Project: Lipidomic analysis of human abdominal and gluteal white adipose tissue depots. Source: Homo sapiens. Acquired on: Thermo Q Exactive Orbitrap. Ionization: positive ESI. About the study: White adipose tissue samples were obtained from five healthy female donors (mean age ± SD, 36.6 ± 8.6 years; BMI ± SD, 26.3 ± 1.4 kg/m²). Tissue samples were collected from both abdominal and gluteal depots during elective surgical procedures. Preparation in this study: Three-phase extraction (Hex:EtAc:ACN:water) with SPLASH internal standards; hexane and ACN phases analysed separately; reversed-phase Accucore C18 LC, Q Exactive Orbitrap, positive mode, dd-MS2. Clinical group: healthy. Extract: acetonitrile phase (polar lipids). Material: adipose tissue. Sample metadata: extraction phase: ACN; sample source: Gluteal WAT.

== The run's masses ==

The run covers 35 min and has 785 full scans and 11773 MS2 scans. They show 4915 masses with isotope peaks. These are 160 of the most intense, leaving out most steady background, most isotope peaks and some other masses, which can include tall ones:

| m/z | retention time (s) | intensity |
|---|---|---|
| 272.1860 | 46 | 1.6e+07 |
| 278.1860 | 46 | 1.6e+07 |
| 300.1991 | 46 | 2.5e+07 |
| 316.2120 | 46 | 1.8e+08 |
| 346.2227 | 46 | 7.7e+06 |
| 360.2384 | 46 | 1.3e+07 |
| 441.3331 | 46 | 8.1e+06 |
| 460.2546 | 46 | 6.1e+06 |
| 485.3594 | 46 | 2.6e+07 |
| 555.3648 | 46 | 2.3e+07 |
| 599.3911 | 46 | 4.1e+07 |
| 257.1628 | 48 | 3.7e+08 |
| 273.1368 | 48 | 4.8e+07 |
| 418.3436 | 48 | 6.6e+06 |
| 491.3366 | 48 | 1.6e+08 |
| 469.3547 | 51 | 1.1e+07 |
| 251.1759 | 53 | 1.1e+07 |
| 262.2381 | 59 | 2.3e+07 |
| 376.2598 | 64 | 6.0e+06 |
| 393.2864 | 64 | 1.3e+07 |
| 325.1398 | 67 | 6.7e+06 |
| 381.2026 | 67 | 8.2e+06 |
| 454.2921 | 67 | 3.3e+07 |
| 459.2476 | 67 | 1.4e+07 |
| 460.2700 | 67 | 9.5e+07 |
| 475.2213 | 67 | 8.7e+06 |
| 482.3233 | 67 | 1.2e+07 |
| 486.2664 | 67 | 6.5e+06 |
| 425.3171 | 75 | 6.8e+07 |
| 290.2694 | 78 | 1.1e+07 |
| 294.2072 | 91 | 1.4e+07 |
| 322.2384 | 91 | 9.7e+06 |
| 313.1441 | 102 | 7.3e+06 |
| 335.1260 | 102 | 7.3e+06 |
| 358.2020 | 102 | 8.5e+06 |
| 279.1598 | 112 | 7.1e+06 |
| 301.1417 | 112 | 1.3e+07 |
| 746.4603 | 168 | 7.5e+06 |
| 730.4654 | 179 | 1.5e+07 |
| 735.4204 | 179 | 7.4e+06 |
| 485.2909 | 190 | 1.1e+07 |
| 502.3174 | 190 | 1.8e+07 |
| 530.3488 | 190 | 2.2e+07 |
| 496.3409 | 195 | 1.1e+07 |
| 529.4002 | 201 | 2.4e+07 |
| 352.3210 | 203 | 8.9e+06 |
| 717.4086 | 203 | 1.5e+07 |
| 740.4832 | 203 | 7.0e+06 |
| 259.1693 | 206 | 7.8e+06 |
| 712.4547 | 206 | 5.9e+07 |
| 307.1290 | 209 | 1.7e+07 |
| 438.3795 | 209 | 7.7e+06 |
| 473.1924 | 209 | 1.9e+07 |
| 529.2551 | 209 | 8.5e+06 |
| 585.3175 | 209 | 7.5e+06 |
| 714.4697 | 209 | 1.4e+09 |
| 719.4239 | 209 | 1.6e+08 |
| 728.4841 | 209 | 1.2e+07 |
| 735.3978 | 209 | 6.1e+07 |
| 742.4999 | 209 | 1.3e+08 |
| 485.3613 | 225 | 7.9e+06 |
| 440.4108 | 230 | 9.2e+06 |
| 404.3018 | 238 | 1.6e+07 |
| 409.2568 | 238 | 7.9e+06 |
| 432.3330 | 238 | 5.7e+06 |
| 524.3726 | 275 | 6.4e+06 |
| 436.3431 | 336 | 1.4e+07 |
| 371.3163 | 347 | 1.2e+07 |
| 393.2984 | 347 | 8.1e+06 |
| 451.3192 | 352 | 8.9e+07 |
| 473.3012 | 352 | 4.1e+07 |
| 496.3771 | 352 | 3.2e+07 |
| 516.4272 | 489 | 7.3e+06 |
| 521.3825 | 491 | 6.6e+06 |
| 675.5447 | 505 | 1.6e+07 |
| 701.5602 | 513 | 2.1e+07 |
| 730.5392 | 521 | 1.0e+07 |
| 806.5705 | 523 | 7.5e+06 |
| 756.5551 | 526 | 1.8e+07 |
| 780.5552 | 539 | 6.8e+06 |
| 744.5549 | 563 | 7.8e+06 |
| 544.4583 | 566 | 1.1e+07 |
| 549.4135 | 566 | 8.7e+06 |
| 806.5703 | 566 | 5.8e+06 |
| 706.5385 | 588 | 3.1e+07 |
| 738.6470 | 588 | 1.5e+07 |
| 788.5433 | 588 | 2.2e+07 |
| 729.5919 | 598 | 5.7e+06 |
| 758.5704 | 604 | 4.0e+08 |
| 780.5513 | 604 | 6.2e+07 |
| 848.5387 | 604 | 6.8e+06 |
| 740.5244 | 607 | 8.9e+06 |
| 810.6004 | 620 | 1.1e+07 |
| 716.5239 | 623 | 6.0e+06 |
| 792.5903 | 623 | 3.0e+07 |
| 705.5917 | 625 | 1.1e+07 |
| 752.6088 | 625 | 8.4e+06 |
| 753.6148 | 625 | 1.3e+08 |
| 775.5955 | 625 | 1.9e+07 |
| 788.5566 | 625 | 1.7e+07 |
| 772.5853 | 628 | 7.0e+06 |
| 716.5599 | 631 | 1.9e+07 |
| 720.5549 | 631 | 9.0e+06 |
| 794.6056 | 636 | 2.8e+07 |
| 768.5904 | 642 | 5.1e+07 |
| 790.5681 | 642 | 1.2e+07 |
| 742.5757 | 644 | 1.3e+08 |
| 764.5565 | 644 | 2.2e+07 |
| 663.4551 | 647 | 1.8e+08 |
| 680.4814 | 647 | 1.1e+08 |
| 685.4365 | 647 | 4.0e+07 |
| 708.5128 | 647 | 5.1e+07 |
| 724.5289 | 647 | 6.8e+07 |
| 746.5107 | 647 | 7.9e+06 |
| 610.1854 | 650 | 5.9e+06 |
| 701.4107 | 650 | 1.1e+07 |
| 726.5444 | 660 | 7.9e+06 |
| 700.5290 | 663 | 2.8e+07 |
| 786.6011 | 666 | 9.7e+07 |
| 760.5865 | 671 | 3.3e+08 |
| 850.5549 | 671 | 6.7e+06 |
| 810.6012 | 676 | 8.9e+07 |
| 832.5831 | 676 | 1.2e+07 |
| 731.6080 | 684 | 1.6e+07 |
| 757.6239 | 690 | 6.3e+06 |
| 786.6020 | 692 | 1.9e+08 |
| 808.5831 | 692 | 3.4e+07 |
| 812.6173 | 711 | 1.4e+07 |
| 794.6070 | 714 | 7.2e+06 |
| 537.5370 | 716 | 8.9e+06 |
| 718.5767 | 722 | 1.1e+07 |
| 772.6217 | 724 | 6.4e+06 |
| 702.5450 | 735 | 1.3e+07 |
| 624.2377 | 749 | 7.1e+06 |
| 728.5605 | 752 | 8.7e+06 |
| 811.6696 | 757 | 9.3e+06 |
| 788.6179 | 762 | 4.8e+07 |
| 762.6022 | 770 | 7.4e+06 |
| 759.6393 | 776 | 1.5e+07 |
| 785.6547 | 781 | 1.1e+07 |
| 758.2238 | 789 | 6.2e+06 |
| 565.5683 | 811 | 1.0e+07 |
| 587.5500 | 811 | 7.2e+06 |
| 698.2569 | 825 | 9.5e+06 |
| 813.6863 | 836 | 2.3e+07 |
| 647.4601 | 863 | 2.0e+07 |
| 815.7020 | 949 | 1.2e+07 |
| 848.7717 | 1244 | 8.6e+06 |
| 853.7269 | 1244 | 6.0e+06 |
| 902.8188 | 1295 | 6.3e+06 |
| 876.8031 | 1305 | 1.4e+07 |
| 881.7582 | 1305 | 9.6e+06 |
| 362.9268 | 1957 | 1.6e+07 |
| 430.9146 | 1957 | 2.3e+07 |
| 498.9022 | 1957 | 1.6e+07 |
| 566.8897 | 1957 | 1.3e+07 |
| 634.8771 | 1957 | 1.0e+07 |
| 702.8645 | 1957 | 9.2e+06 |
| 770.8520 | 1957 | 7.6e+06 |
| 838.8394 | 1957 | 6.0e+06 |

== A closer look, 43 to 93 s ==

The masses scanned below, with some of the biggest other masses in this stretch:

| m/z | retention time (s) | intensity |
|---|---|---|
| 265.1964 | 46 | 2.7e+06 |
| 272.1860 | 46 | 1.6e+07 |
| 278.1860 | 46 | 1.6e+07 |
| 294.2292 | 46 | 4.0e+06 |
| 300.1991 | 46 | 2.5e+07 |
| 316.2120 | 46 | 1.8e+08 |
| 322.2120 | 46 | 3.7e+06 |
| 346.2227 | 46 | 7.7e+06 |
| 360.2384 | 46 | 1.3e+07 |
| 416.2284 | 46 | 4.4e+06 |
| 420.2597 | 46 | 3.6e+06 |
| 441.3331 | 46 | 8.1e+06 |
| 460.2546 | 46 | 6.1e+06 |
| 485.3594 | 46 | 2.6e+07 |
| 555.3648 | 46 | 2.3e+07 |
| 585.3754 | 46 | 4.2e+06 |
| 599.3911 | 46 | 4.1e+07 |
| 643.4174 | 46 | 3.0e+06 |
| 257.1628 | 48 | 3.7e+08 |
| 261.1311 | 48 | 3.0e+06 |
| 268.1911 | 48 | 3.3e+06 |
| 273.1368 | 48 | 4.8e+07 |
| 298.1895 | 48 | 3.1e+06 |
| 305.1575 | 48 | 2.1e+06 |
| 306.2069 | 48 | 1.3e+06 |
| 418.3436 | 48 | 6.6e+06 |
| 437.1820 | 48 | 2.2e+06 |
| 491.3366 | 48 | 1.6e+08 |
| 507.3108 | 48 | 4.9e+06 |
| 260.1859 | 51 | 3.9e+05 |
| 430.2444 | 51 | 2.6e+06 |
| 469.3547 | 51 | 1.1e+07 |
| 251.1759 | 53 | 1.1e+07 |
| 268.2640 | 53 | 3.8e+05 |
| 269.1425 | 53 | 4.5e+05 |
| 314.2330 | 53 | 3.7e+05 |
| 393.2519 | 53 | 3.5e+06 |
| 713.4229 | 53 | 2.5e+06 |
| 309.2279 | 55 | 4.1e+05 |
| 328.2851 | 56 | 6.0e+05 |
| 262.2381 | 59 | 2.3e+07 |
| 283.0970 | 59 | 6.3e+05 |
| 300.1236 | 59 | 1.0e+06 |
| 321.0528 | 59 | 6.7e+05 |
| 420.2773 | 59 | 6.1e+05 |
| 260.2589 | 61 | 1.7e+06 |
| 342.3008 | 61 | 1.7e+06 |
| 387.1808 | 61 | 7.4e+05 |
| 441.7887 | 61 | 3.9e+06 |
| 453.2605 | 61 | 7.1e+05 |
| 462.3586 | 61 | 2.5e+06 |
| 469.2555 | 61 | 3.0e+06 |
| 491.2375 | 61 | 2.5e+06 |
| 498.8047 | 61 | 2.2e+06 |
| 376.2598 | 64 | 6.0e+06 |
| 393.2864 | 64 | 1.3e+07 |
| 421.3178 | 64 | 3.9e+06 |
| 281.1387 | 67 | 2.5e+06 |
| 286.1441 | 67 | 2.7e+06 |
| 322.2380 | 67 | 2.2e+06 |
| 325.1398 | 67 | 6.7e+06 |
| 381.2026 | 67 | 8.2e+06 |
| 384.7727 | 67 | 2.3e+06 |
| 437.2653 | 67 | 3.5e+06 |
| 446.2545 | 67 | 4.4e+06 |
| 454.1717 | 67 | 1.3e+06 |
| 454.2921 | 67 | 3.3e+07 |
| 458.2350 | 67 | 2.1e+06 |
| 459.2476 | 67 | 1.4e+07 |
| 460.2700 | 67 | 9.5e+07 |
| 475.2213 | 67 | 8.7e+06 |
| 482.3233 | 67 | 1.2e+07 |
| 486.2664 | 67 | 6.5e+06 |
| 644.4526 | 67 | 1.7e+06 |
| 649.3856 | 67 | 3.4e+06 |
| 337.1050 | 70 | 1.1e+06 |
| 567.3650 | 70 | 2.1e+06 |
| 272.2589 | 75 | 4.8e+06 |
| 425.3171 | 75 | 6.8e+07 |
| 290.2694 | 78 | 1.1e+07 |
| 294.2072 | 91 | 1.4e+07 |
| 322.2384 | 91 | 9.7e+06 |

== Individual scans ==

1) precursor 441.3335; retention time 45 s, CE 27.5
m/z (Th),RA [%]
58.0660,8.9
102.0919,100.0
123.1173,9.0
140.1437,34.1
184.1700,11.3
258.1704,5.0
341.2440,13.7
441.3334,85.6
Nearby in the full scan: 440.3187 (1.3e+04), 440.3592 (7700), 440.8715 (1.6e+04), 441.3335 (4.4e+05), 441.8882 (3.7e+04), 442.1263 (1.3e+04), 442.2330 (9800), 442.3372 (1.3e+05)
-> The ion is C24H45N2O5+. Likely class: Piperidines.
Peak formulas, by exact mass:
- 441.3334 C24H45N2O5+ (precursor)
- 341.2440 C18H33N2O4+
- 258.1704 C13H24NO4+
- 184.1700 C11H22NO+
- 140.1437 C9H18N+
- 123.1173 C9H15+
- 102.0919 C5H12NO+
- 58.0660 C3H8N+

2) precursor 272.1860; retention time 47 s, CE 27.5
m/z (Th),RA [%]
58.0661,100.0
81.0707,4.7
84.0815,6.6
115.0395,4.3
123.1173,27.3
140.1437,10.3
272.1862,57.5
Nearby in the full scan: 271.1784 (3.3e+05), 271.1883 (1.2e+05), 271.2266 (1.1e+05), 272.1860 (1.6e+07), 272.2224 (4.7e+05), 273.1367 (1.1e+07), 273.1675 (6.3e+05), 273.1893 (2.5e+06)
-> Likely formula C14H25NO4 ([M+H]+, ion C14H26NO4+). Likely class: Fatty Acyls.
Peak formulas, by exact mass:
- 272.1862 C14H26NO4+ (precursor)
- 140.1437 C9H18N+
- 123.1173 C9H15+
- 115.0395 C5H7O3+
- 84.0815 C5H10N+
- 81.0707 C6H9+
- 58.0661 C3H8N+
Possible structures for C14H25NO4 [M+H]+ (probability):
- COC(=O)CCC(=O)OC1CC(C)(C)NC(C)(C)C1 (0.25)
- CC1(C)CC(OC(=O)CCCC(=O)O)CC(C)(C)N1 (0.23)
- CC(CC(=O)OC1CC(C)(C)NC(C)(C)C1)C(=O)O (0.04)
- other (0.48)

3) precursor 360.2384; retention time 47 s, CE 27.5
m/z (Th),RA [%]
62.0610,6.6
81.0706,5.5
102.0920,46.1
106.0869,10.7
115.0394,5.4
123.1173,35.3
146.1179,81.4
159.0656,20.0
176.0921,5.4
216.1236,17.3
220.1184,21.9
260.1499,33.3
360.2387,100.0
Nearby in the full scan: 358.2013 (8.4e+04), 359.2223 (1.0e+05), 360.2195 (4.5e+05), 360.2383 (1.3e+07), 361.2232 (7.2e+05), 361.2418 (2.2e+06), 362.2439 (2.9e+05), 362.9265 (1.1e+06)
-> Likely formula C18H33NO6 ([M+H]+, ion C18H34NO6+).
Peak formulas, by exact mass:
- 360.2387 C18H34NO6+ (precursor)
- 260.1499 C12H22NO5+
- 220.1184 C9H18NO5+
- 216.1236 C10H18NO4+
- 176.0921 C7H14NO4+
- 159.0656 C7H11O4+
- 146.1179 C7H16NO2+
- 123.1173 C9H15+
- 115.0394 C5H7O3+
- 106.0869 C4H12NO2+
- 102.0920 C5H12NO+
- 81.0706 C6H9+
- 62.0610 C2H8NO+
Possible structures for C18H33NO6 [M+H]+ (probability):
- COC(=O)CCC(=O)OC1CC(C)(C)N(OCC(C)(C)O)C(C)(C)C1 (0.04)
- CC(C)(O)CON1C(C)(C)CC(OC(=O)CCCC(=O)O)CC1(C)C (0.03)
- CC1(C)CC(O)CC(C)(C)N1CCOCCOC(=O)CCCC(=O)O (in silico) (0.03)
- other (0.90)

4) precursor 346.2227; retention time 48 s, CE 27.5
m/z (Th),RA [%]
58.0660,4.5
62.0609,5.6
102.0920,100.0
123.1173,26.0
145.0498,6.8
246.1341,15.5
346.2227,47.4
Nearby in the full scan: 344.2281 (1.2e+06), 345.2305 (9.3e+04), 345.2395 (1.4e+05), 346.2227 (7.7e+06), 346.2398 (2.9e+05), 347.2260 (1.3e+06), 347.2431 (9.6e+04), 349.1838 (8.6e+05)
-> Likely formula C17H31NO6 ([M+H]+, ion C17H32NO6+).
Peak formulas, by exact mass:
- 346.2227 C17H32NO6+ (precursor)
- 246.1341 C11H20NO5+
- 145.0498 C6H9O4+
- 123.1173 C9H15+
- 102.0920 C5H12NO+
- 62.0609 C2H8NO+
- 58.0660 C3H8N+
Possible structures for C17H31NO6 [M+H]+ (probability):
- CC1(C)CC(OC(=O)CCC(=O)OCCO)CC(C)(C)N1CCO (in silico) (0.16)
- CC1(C)CC(OCCOC(=O)CCC(=O)O)CC(C)(C)N1CCO (in silico) (0.05)
- other (0.79)

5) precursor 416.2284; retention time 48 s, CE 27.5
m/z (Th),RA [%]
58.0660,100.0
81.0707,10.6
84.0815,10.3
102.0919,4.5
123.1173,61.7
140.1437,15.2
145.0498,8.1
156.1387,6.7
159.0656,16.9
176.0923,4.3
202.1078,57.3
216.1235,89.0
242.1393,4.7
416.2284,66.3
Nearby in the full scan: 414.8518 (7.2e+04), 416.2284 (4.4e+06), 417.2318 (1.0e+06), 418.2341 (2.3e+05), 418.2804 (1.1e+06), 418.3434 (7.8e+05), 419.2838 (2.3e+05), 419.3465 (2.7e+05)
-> Likely formula C20H33NO8 ([M+H]+, ion C20H34NO8+).
Peak formulas, by exact mass:
- 416.2284 C20H34NO8+ (precursor)
- 242.1393 C12H20NO4+
- 216.1235 C10H18NO4+
- 202.1078 C9H16NO4+
- 176.0923 C7H14NO4+
- 159.0656 C7H11O4+
- 156.1387 C9H18NO+
- 145.0498 C6H9O4+
- 140.1437 C9H18N+
- 123.1173 C9H15+
- 102.0919 C5H12NO+
- 84.0815 C5H10N+
- 81.0707 C6H9+
- 58.0660 C3H8N+

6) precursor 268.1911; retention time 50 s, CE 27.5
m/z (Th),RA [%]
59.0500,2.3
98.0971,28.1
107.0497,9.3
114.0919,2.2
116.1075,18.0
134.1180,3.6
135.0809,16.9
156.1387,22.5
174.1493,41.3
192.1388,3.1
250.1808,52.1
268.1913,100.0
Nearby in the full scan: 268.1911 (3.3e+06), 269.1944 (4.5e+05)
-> Likely formula C15H25NO3 ([M+H]+, ion C15H26NO3+). Likely class: Phenol ethers.
Peak formulas, by exact mass:
- 268.1913 C15H26NO3+ (precursor)
- 250.1808 C15H24NO2+ (loss of H2O)
- 192.1388 C12H18NO+ (loss of C3H8O2)
- 174.1493 C9H20NO2+ (loss of C6H6O)
- 156.1387 C9H18NO+
- 135.0809 C9H11O+
- 134.1180 C6H16NO2+
- 116.1075 C6H14NO+
- 114.0919 C6H12NO+
- 107.0497 C7H7O+
- 98.0971 C6H12N+
- 59.0500 C3H7O+
Possible structures for C15H25NO3 [M+H]+ (probability):
- CC(O)CN(CC(C)O)CC(C)Oc1ccccc1 (in silico) (0.14)
- CC(O)CN(CC(C)O)C(C)COc1ccccc1 (in silico) (0.05)
- other (0.81)

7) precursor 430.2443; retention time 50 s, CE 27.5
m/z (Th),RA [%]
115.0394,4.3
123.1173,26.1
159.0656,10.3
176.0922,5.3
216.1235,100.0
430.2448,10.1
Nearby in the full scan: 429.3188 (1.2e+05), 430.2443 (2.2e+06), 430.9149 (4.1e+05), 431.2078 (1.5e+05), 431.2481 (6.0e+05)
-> The ion is C21H36NO8+. Likely class: Carboxylic acids and derivatives.
Peak formulas, by exact mass:
- 430.2448 C21H36NO8+ (precursor)
- 216.1235 C10H18NO4+
- 176.0922 C7H14NO4+
- 159.0656 C7H11O4+
- 123.1173 C9H15+
- 115.0394 C5H7O3+

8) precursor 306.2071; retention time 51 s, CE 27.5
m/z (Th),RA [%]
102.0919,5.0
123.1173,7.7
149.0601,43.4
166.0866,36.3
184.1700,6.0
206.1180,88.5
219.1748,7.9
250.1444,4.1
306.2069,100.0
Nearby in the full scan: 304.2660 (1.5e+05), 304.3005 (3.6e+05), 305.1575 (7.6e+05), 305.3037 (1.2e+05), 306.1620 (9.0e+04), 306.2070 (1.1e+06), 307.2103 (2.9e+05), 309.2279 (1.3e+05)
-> The ion is C18H28NO3+.
Peak formulas, by exact mass:
- 306.2069 C18H28NO3+ (precursor)
- 250.1444 C14H20NO3+ (loss of C4H8)
- 219.1748 C15H23O+ (loss of C3H5NO2)
- 206.1180 C12H16NO2+
- 184.1700 C11H22NO+
- 166.0866 C9H12NO2+
- 149.0601 C9H9O2+
- 123.1173 C9H15+
- 102.0919 C5H12NO+

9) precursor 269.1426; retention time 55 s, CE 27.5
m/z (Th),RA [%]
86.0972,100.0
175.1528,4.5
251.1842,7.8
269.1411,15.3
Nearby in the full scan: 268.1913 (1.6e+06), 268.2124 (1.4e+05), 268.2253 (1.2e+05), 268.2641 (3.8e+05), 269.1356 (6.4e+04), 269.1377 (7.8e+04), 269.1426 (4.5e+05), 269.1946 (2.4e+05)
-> By mass alone: 86.0972 C5H12N+. Ranked ion formulas (unconfirmed): C13H22N2O2P+, score 0.26; C14H22ClN2O+, score 0.20. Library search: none. The spectrum may be mixed.

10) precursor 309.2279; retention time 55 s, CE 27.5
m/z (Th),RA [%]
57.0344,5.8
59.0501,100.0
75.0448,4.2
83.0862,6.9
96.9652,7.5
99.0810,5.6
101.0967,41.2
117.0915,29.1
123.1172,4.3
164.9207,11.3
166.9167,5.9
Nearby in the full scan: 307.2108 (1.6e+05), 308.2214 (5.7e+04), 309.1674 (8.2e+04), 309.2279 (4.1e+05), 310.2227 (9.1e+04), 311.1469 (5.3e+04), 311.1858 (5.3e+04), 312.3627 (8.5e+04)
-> Likely formula C15H32O6 ([M+H]+, ion C15H33O6+). Likely class: Organooxygen compounds.
Peak formulas, by exact mass:
- 123.1172 C9H15+
- 117.0915 C6H13O2+
- 101.0967 C6H13O+
- 99.0810 C6H11O+
- 83.0862 C6H11+
- 75.0448 C3H7O2+
- 59.0501 C3H7O+
- 57.0344 C3H5O+

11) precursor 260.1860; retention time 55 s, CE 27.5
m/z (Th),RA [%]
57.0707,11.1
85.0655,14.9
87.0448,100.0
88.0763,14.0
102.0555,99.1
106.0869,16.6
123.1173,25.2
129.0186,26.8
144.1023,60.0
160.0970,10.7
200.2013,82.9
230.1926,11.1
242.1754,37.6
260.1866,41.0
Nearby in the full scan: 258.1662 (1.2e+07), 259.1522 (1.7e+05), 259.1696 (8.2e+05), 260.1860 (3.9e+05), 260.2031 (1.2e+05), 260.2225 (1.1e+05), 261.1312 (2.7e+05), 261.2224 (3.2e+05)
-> Best ion formula, uncertain: C13H26NO4+.
Peak formulas, by exact mass:
- 260.1866 C13H26NO4+ (precursor)
- 242.1754 C13H24NO3+ (loss of H2O)
- 160.0970 C7H14NO3+
- 144.1023 C7H14NO2+
- 129.0186 C5H5O4+
- 123.1173 C9H15+
- 106.0869 C4H12NO2+
- 102.0555 C4H8NO2+
- 88.0763 C4H10NO+
- 87.0448 C4H7O2+
- 85.0655 C5H9O+
- 57.0707 C4H9+

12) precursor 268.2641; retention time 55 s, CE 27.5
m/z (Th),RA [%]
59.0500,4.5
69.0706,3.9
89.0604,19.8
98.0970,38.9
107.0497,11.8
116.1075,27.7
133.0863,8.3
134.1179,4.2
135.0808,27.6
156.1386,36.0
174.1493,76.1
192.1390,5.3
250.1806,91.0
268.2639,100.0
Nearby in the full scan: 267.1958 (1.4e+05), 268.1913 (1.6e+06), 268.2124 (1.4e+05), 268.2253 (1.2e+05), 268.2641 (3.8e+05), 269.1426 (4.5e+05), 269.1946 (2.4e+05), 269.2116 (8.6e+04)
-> By mass alone: 156.1386 C9H18NO+, 116.1075 C6H14NO+, 98.0970 C6H12N+. No confident formula. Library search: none. The spectrum may be mixed.

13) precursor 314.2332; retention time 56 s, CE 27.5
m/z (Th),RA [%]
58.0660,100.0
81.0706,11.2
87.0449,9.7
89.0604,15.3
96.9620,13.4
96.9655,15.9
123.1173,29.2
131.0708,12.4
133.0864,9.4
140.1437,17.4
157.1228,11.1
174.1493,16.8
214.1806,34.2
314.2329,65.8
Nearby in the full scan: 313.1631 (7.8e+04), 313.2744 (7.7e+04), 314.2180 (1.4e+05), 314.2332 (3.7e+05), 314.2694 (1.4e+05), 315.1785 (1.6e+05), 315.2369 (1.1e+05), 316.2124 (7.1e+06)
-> The ion is C17H32NO4+.
Peak formulas, by exact mass:
- 314.2329 C17H32NO4+ (precursor)
- 214.1806 C12H24NO2+
- 174.1493 C9H20NO2+
- 157.1228 C9H17O2+
- 140.1437 C9H18N+
- 131.0708 C6H11O3+
- 123.1173 C9H15+
- 87.0449 C4H7O2+
- 81.0706 C6H9+
- 58.0660 C3H8N+

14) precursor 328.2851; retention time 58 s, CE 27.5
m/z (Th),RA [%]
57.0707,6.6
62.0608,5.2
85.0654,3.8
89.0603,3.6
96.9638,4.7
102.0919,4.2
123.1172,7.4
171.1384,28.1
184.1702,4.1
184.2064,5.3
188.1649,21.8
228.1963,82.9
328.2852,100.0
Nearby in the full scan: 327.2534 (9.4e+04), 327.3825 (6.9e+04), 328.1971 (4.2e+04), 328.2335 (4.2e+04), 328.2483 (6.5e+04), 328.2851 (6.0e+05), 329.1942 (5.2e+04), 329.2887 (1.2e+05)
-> Likely formula C19H37NO3 ([M+H]+, ion C19H38NO3+).
Peak formulas, by exact mass:
- 328.2852 C19H38NO3+ (precursor)
- 228.1963 C13H26NO2+
- 188.1649 C10H22NO2+
- 184.2064 C12H26N+
- 184.1702 C11H22NO+
- 171.1384 C10H19O2+
- 123.1172 C9H15+
- 102.0919 C5H12NO+
- 85.0654 C5H9O+
- 62.0608 C2H8NO+
- 57.0707 C4H9+

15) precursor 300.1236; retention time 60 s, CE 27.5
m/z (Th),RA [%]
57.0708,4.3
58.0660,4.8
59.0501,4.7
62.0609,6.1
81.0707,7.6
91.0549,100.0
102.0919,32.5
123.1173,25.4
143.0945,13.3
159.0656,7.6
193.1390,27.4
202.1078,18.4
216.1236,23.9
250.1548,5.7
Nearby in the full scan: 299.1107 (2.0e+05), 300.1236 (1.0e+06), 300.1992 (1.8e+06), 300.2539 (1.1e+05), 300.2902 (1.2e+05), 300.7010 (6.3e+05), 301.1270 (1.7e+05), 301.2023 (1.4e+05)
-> Best ion formula, uncertain: C17H18NO4+. The spectrum may be mixed.
Peak formulas, by exact mass:
- 159.0656 C7H11O4+
- 102.0919 C5H12NO+
- 91.0549 C7H7+
- 81.0707 C6H9+
- 62.0609 C2H8NO+
- 59.0501 C3H7O+
- 58.0660 C3H8N+
- 57.0708 C4H9+

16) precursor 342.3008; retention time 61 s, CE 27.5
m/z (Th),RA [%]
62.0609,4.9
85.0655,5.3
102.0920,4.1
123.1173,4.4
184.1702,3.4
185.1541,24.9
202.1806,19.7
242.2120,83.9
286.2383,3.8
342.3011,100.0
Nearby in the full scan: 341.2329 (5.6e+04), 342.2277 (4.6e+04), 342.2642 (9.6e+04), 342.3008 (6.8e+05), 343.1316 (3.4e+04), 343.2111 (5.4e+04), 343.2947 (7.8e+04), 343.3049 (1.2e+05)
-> Likely formula C20H39NO3 ([M+H]+, ion C20H40NO3+).
Peak formulas, by exact mass:
- 342.3011 C20H40NO3+ (precursor)
- 286.2383 C16H32NO3+ (loss of C4H8)
- 242.2120 C14H28NO2+
- 202.1806 C11H24NO2+
- 185.1541 C11H21O2+
- 184.1702 C11H22NO+
- 123.1173 C9H15+
- 102.0920 C5H12NO+
- 85.0655 C5H9O+
- 62.0609 C2H8NO+
Possible structures for C20H39NO3 [M+H]+ (probability):
- CCCCCCCCC(=O)OCCN1C(C)(C)CC(O)CC1(C)C (in silico) (0.15)
- other (0.85)

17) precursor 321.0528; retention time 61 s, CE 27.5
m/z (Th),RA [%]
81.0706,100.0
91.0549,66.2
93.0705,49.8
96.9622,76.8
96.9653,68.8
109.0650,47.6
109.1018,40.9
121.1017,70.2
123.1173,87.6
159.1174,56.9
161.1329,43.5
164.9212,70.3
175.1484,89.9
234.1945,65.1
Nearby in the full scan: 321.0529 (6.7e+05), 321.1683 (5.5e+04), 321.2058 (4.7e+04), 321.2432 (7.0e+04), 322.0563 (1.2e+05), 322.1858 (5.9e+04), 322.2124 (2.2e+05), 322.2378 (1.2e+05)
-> Elutes with scan 15, and together they fit one molecule, C17H14O4, as [M+NH4]+ there and [M+K]+ here. That would make the ion C17H14KO4+.

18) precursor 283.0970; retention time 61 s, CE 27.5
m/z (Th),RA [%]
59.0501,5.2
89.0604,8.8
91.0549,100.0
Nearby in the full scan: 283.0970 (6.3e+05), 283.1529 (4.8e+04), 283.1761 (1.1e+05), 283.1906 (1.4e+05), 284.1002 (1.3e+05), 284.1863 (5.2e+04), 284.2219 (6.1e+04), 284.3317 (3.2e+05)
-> Comes out with scan 15, and the two masses fit one molecule, C17H14O4, as [M+NH4]+ there and [M+H]+ here. The ion is then C17H15O4+.
Peak formulas, by exact mass:
- 91.0549 C7H7+
- 59.0501 C3H7O+

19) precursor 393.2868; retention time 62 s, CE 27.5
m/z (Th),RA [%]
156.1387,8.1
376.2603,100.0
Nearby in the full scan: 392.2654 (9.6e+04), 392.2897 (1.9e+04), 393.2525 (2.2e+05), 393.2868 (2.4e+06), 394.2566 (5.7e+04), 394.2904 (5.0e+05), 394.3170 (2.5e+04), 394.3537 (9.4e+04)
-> The ion is C21H37N4O3+.
Peak formulas, by exact mass:
- 376.2603 C21H34N3O3+ (loss of NH3)
- 156.1387 C9H18NO+

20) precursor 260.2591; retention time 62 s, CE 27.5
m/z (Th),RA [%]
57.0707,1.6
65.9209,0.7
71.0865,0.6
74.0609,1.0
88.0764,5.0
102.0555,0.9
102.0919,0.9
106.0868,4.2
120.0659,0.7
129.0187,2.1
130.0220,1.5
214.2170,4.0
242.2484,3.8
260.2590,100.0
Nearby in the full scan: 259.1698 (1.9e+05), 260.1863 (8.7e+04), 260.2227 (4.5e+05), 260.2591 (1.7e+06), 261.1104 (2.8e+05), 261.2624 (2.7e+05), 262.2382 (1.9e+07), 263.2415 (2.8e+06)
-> The ion is C15H34NO2+.
Peak formulas, by exact mass:
- 260.2590 C15H34NO2+ (precursor)
- 242.2484 C15H32NO+ (loss of H2O)
- 214.2170 C13H28NO+ (loss of C2H6O)
- 71.0865 C5H11+
- 57.0707 C4H9+

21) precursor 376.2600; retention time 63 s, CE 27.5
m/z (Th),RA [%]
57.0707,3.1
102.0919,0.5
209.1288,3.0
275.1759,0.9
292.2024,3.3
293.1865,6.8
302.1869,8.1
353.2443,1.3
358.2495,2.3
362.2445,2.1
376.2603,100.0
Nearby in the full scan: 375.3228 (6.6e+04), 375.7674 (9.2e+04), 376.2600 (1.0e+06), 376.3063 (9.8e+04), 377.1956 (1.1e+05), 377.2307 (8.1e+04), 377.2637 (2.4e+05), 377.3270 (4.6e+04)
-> Comes out with scan 19, whose fragments include this mass, so it may be a piece broken off in the ion source. Without that clue: The ion is C21H34N3O3+.
Peak formulas, by exact mass:
- 376.2603 C21H34N3O3+ (precursor)
- 362.2445 C20H32N3O3+ (loss of CH2)
- 358.2495 C21H32N3O2+ (loss of H2O)
- 302.1869 C17H24N3O2+ (loss of C4H10O)
- 293.1865 C16H25N2O3+ (loss of C5H9N)
- 292.2024 C16H26N3O2+ (loss of C5H8O)
- 275.1759 C16H23N2O2+
- 209.1288 C11H17N2O2+
- 102.0919 C5H12NO+
- 57.0707 C4H9+

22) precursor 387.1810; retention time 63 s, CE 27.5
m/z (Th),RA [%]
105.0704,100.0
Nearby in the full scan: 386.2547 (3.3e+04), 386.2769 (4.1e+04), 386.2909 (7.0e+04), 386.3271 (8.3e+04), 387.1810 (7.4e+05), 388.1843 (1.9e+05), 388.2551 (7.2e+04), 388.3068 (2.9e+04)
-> The ion is C22H27O6+.
Peak formulas, by exact mass:
- 105.0704 C8H9+

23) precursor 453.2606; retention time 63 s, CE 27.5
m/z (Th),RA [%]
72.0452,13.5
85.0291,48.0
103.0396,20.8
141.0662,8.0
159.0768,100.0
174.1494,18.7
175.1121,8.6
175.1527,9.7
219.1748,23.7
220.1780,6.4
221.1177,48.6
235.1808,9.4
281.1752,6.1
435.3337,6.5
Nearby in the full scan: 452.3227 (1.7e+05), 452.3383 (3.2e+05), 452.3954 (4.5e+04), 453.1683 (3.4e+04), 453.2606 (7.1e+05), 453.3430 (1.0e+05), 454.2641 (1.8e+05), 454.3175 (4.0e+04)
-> Best formula C23H36N2O7 as [M+H]+; not identified further.
Peak formulas, by exact mass:
- 281.1752 C16H25O4+
- 235.1808 C14H23N2O+
- 221.1177 C13H17O3+
- 219.1748 C15H23O+
- 175.1121 C12H15O+
- 174.1494 C9H20NO2+
- 159.0768 C6H11N2O3+
- 141.0662 C6H9N2O2+
- 103.0396 C4H7O3+
- 85.0291 C4H5O2+
- 72.0452 C3H6NO+

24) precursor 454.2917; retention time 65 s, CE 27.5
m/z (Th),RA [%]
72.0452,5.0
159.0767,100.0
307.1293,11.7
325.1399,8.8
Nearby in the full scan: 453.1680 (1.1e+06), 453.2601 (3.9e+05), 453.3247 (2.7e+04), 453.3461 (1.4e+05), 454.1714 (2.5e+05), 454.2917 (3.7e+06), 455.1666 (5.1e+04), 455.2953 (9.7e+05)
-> Likely formula C23H36N2O6 ([M+NH4]+, ion C23H40N3O6+). Likely class: Carboxylic acids and derivatives.
Peak formulas, by exact mass:
- 325.1399 C15H21N2O6+
- 159.0767 C6H11N2O3+
- 72.0452 C3H6NO+
Possible structures for C23H36N2O6 [M+NH4]+ (probability):
- CC(C)(C)c1cc(CCC(=O)OCCNC(=O)C(=O)NCCO)cc(C(C)(C)C)c1O (in silico) (0.23)
- other (0.77)

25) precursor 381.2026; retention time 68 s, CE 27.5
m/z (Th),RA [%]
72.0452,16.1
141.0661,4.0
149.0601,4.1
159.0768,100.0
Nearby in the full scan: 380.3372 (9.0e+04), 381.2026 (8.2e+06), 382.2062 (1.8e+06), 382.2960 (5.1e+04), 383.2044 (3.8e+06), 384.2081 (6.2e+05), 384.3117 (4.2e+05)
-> Likely formula C19H28N2O6 ([M+H]+, ion C19H29N2O6+).
Peak formulas, by exact mass:
- 159.0768 C6H11N2O3+
- 149.0601 C9H9O2+
- 141.0661 C6H9N2O2+
- 72.0452 C3H6NO+

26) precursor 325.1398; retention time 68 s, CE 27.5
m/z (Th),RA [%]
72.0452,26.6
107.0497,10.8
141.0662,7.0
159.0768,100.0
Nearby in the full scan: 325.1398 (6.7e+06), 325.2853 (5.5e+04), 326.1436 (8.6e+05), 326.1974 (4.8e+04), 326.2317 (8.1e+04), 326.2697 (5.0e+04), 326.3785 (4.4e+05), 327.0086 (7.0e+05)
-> Likely formula C15H20N2O6 ([M+H]+, ion C15H21N2O6+).
Peak formulas, by exact mass:
- 159.0768 C6H11N2O3+
- 141.0662 C6H9N2O2+
- 107.0497 C7H7O+
- 72.0452 C3H6NO+

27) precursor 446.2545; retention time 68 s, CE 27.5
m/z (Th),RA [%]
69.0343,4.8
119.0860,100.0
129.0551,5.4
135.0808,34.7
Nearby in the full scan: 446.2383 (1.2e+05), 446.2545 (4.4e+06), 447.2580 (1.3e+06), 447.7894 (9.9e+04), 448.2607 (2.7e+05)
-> The ion is C25H36NO6+.
Peak formulas, by exact mass:
- 135.0808 C9H11O+
- 129.0551 C6H9O3+
- 119.0860 C9H11+
- 69.0343 C4H5O+

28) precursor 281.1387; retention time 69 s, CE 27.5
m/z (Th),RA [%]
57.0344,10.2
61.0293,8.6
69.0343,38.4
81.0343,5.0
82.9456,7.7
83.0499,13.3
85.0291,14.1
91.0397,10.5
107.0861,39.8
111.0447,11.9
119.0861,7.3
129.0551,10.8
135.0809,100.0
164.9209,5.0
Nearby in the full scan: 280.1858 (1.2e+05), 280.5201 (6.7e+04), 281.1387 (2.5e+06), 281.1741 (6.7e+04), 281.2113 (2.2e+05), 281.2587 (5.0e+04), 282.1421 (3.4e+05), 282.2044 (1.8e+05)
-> The ion is C15H21O5+.
Peak formulas, by exact mass:
- 135.0809 C9H11O+
- 129.0551 C6H9O3+
- 119.0861 C9H11+
- 111.0447 C6H7O2+
- 107.0861 C8H11+
- 91.0397 C3H7O3+
- 85.0291 C4H5O2+
- 83.0499 C5H7O+
- 81.0343 C5H5O+
- 69.0343 C4H5O+
- 61.0293 C2H5O2+
- 57.0344 C3H5O+
Possible structures for C15H22O6 [M+H-H2O]+ (probability):
- Cc1ccc(C2OC(CO)C(O)C(C(O)CO)O2)cc1C (0.27)
- Cc1ccc(C2OCC(O)C(C(O)C(O)CO)O2)cc1C (0.09)
- Cc1ccc(C2OCC(O)C(C(O)C(O)CO)O2)c(C)c1 (0.07)
- other (0.57)

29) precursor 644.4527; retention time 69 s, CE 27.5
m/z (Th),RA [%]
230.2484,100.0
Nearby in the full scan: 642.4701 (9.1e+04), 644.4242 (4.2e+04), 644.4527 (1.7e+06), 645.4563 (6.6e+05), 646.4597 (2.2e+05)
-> Ranked ion formulas (unconfirmed): C38H62NO7+, score 0.83. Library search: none.

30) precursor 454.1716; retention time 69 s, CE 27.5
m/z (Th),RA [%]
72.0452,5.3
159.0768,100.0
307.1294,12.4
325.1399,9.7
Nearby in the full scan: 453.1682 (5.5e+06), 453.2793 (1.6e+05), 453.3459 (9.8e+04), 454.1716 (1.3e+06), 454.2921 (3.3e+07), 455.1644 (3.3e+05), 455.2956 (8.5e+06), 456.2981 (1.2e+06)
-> By mass alone: 159.0768 C6H11N2O3+, 72.0452 C3H6NO+. No confident formula. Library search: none. The spectrum may be mixed.

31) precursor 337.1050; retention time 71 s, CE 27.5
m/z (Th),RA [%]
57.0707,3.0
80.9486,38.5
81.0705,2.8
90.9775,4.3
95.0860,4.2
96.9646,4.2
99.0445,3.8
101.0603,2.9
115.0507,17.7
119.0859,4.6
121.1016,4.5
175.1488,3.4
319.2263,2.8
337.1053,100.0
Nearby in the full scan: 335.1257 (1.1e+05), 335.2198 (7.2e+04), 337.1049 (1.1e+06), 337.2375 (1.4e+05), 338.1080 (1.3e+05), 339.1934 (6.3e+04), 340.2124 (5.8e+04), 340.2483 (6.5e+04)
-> By mass alone: 121.1016 C9H13+, 119.0859 C9H11+, 115.0507 C4H7N2O2+, 101.0603 C5H9O2+, 99.0445 C5H7O2+, 95.0860 C7H11+, 81.0705 C6H9+. No confident formula. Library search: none.

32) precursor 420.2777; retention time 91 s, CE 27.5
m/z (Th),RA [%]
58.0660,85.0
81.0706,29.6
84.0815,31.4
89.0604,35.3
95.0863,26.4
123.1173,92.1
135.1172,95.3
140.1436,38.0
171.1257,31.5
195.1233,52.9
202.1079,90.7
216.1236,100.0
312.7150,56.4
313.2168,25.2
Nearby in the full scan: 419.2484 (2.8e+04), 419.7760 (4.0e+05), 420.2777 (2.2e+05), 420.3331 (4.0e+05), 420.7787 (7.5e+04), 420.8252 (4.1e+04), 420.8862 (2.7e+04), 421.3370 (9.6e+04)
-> Ranked ion formulas (unconfirmed): C21H42NO5S+, score 0.69. If C21H42NO5S+: fragments: 216.1236 C10H18NO4+, 202.1079 C9H16NO4+, 195.1233 C8H19O5+, 140.1436 C9H18N+, 135.1172 C10H15+, 123.1173 C9H15+, 95.0863 C7H11+, 84.0815 C5H10N+, 81.0706 C6H9+, 58.0660 C3H8N+. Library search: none. The spectrum may be mixed.

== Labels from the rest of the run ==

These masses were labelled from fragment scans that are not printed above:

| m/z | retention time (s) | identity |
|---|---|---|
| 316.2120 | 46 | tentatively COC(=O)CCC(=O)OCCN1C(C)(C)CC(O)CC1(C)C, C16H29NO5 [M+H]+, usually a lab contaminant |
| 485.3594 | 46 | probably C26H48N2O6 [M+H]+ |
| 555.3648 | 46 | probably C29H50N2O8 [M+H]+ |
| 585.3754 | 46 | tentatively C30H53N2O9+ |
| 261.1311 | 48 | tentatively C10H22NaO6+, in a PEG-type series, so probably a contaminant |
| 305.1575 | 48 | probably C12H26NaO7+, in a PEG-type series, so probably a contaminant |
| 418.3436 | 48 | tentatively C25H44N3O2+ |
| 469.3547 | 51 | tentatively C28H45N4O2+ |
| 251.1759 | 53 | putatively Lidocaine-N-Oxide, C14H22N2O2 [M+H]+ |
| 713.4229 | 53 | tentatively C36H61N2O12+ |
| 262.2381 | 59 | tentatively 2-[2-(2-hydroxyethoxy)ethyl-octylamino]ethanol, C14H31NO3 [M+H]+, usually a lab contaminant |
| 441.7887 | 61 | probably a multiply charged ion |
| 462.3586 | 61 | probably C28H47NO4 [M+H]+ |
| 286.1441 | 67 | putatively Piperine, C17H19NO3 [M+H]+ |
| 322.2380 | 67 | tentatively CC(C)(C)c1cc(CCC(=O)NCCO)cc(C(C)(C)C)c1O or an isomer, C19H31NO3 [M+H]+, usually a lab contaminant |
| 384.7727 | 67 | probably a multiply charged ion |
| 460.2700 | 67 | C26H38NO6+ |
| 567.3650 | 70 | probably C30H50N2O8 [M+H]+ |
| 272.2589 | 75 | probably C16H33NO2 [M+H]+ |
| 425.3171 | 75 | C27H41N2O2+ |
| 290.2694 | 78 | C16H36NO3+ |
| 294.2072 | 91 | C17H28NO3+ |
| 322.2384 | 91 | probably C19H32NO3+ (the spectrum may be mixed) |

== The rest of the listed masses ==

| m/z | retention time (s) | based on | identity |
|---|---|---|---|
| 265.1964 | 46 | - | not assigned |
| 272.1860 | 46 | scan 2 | probably C14H25NO4 [M+H]+ |
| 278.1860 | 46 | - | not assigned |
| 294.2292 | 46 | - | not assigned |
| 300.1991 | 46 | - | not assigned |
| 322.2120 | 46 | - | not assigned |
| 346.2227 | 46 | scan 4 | probably C17H31NO6 [M+H]+ |
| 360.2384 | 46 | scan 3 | probably C18H33NO6 [M+H]+ |
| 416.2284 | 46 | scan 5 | probably C20H33NO8 [M+H]+ |
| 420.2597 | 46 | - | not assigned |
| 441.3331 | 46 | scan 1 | C24H45N2O5+ |
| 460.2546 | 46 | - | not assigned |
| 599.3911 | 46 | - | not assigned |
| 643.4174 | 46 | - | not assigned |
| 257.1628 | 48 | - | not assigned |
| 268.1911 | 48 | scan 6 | probably C15H25NO3 [M+H]+ |
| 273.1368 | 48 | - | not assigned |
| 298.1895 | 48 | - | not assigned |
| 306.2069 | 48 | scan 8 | C18H28NO3+ |
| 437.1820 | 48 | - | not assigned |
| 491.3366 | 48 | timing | probably [M+Na]+ of the molecule that gives 469.3547 (tentatively C28H44N4O2) |
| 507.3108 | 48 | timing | probably [M+K]+ of the molecule that gives 469.3547 (tentatively C28H44N4O2) |
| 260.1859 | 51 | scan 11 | tentatively C13H26NO4+ |
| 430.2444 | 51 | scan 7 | C21H36NO8+ |
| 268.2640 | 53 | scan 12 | not assigned |
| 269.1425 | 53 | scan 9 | not assigned |
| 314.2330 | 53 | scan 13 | C17H32NO4+ |
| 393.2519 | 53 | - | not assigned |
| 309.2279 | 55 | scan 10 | probably C15H32O6 [M+H]+ |
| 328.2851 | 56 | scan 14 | probably C19H37NO3 [M+H]+ |
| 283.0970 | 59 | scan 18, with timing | probably [M+H]+ of the molecule that gives 300.1236 (tentatively C17H14O4) |
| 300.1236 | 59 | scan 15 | tentatively C17H18NO4+ (the spectrum may be mixed), which with 283.0970 and 321.0528 fits [M+NH4]+ of C17H14O4 |
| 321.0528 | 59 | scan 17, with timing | probably [M+K]+ of the molecule that gives 300.1236 (tentatively C17H14O4) |
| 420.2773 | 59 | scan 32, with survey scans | probably an isotope peak of 419.7756 |
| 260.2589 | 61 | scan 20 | C15H34NO2+ |
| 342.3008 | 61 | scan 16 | probably C20H39NO3 [M+H]+ |
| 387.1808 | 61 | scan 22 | C22H27O6+ |
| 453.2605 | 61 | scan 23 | probably C23H36N2O7 [M+H]+ |
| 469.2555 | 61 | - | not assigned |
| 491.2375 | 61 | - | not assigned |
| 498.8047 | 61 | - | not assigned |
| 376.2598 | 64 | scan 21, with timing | C21H34N3O3+, probably an in-source fragment of the molecule that gives 393.2864 (C21H37N4O3+) |
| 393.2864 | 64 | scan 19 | C21H37N4O3+ |
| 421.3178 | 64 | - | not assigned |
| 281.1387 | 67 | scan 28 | C15H21O5+ |
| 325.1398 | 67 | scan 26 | probably C15H20N2O6 [M+H]+ |
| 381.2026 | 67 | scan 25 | probably C19H28N2O6 [M+H]+ |
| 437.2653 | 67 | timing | probably [M+H]+ of the molecule that gives 454.2921 (C23H36N2O6) |
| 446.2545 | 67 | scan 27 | C25H36NO6+ |
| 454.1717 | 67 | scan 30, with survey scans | probably an isotope peak of 453.1682 |
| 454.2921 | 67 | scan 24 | probably C23H36N2O6 [M+NH4]+ |
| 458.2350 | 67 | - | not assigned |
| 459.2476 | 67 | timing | probably [M+Na]+ of the molecule that gives 454.2921 (C23H36N2O6) |
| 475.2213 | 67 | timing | probably [M+K]+ of the molecule that gives 454.2921 (C23H36N2O6) |
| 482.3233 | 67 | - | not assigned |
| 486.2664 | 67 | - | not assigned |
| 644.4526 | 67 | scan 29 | not assigned |
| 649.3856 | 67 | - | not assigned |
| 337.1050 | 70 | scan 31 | not assigned |

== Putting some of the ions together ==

- At 51 s, 3 masses probably come from one molecule, C28H44N4O2: 469.3547 [M+H]+, 491.3366 [M+Na]+ and 507.3108 [M+K]+.
- At 59 s, 3 masses probably come from one molecule, C17H14O4: 300.1236 [M+NH4]+, 283.0970 [M+H]+ and 321.0528 [M+K]+.
- At 67 s, 4 masses probably come from one molecule, C23H36N2O6: 454.2921 [M+NH4]+, 437.2653 [M+H]+, 459.2476 [M+Na]+ and 475.2213 [M+K]+.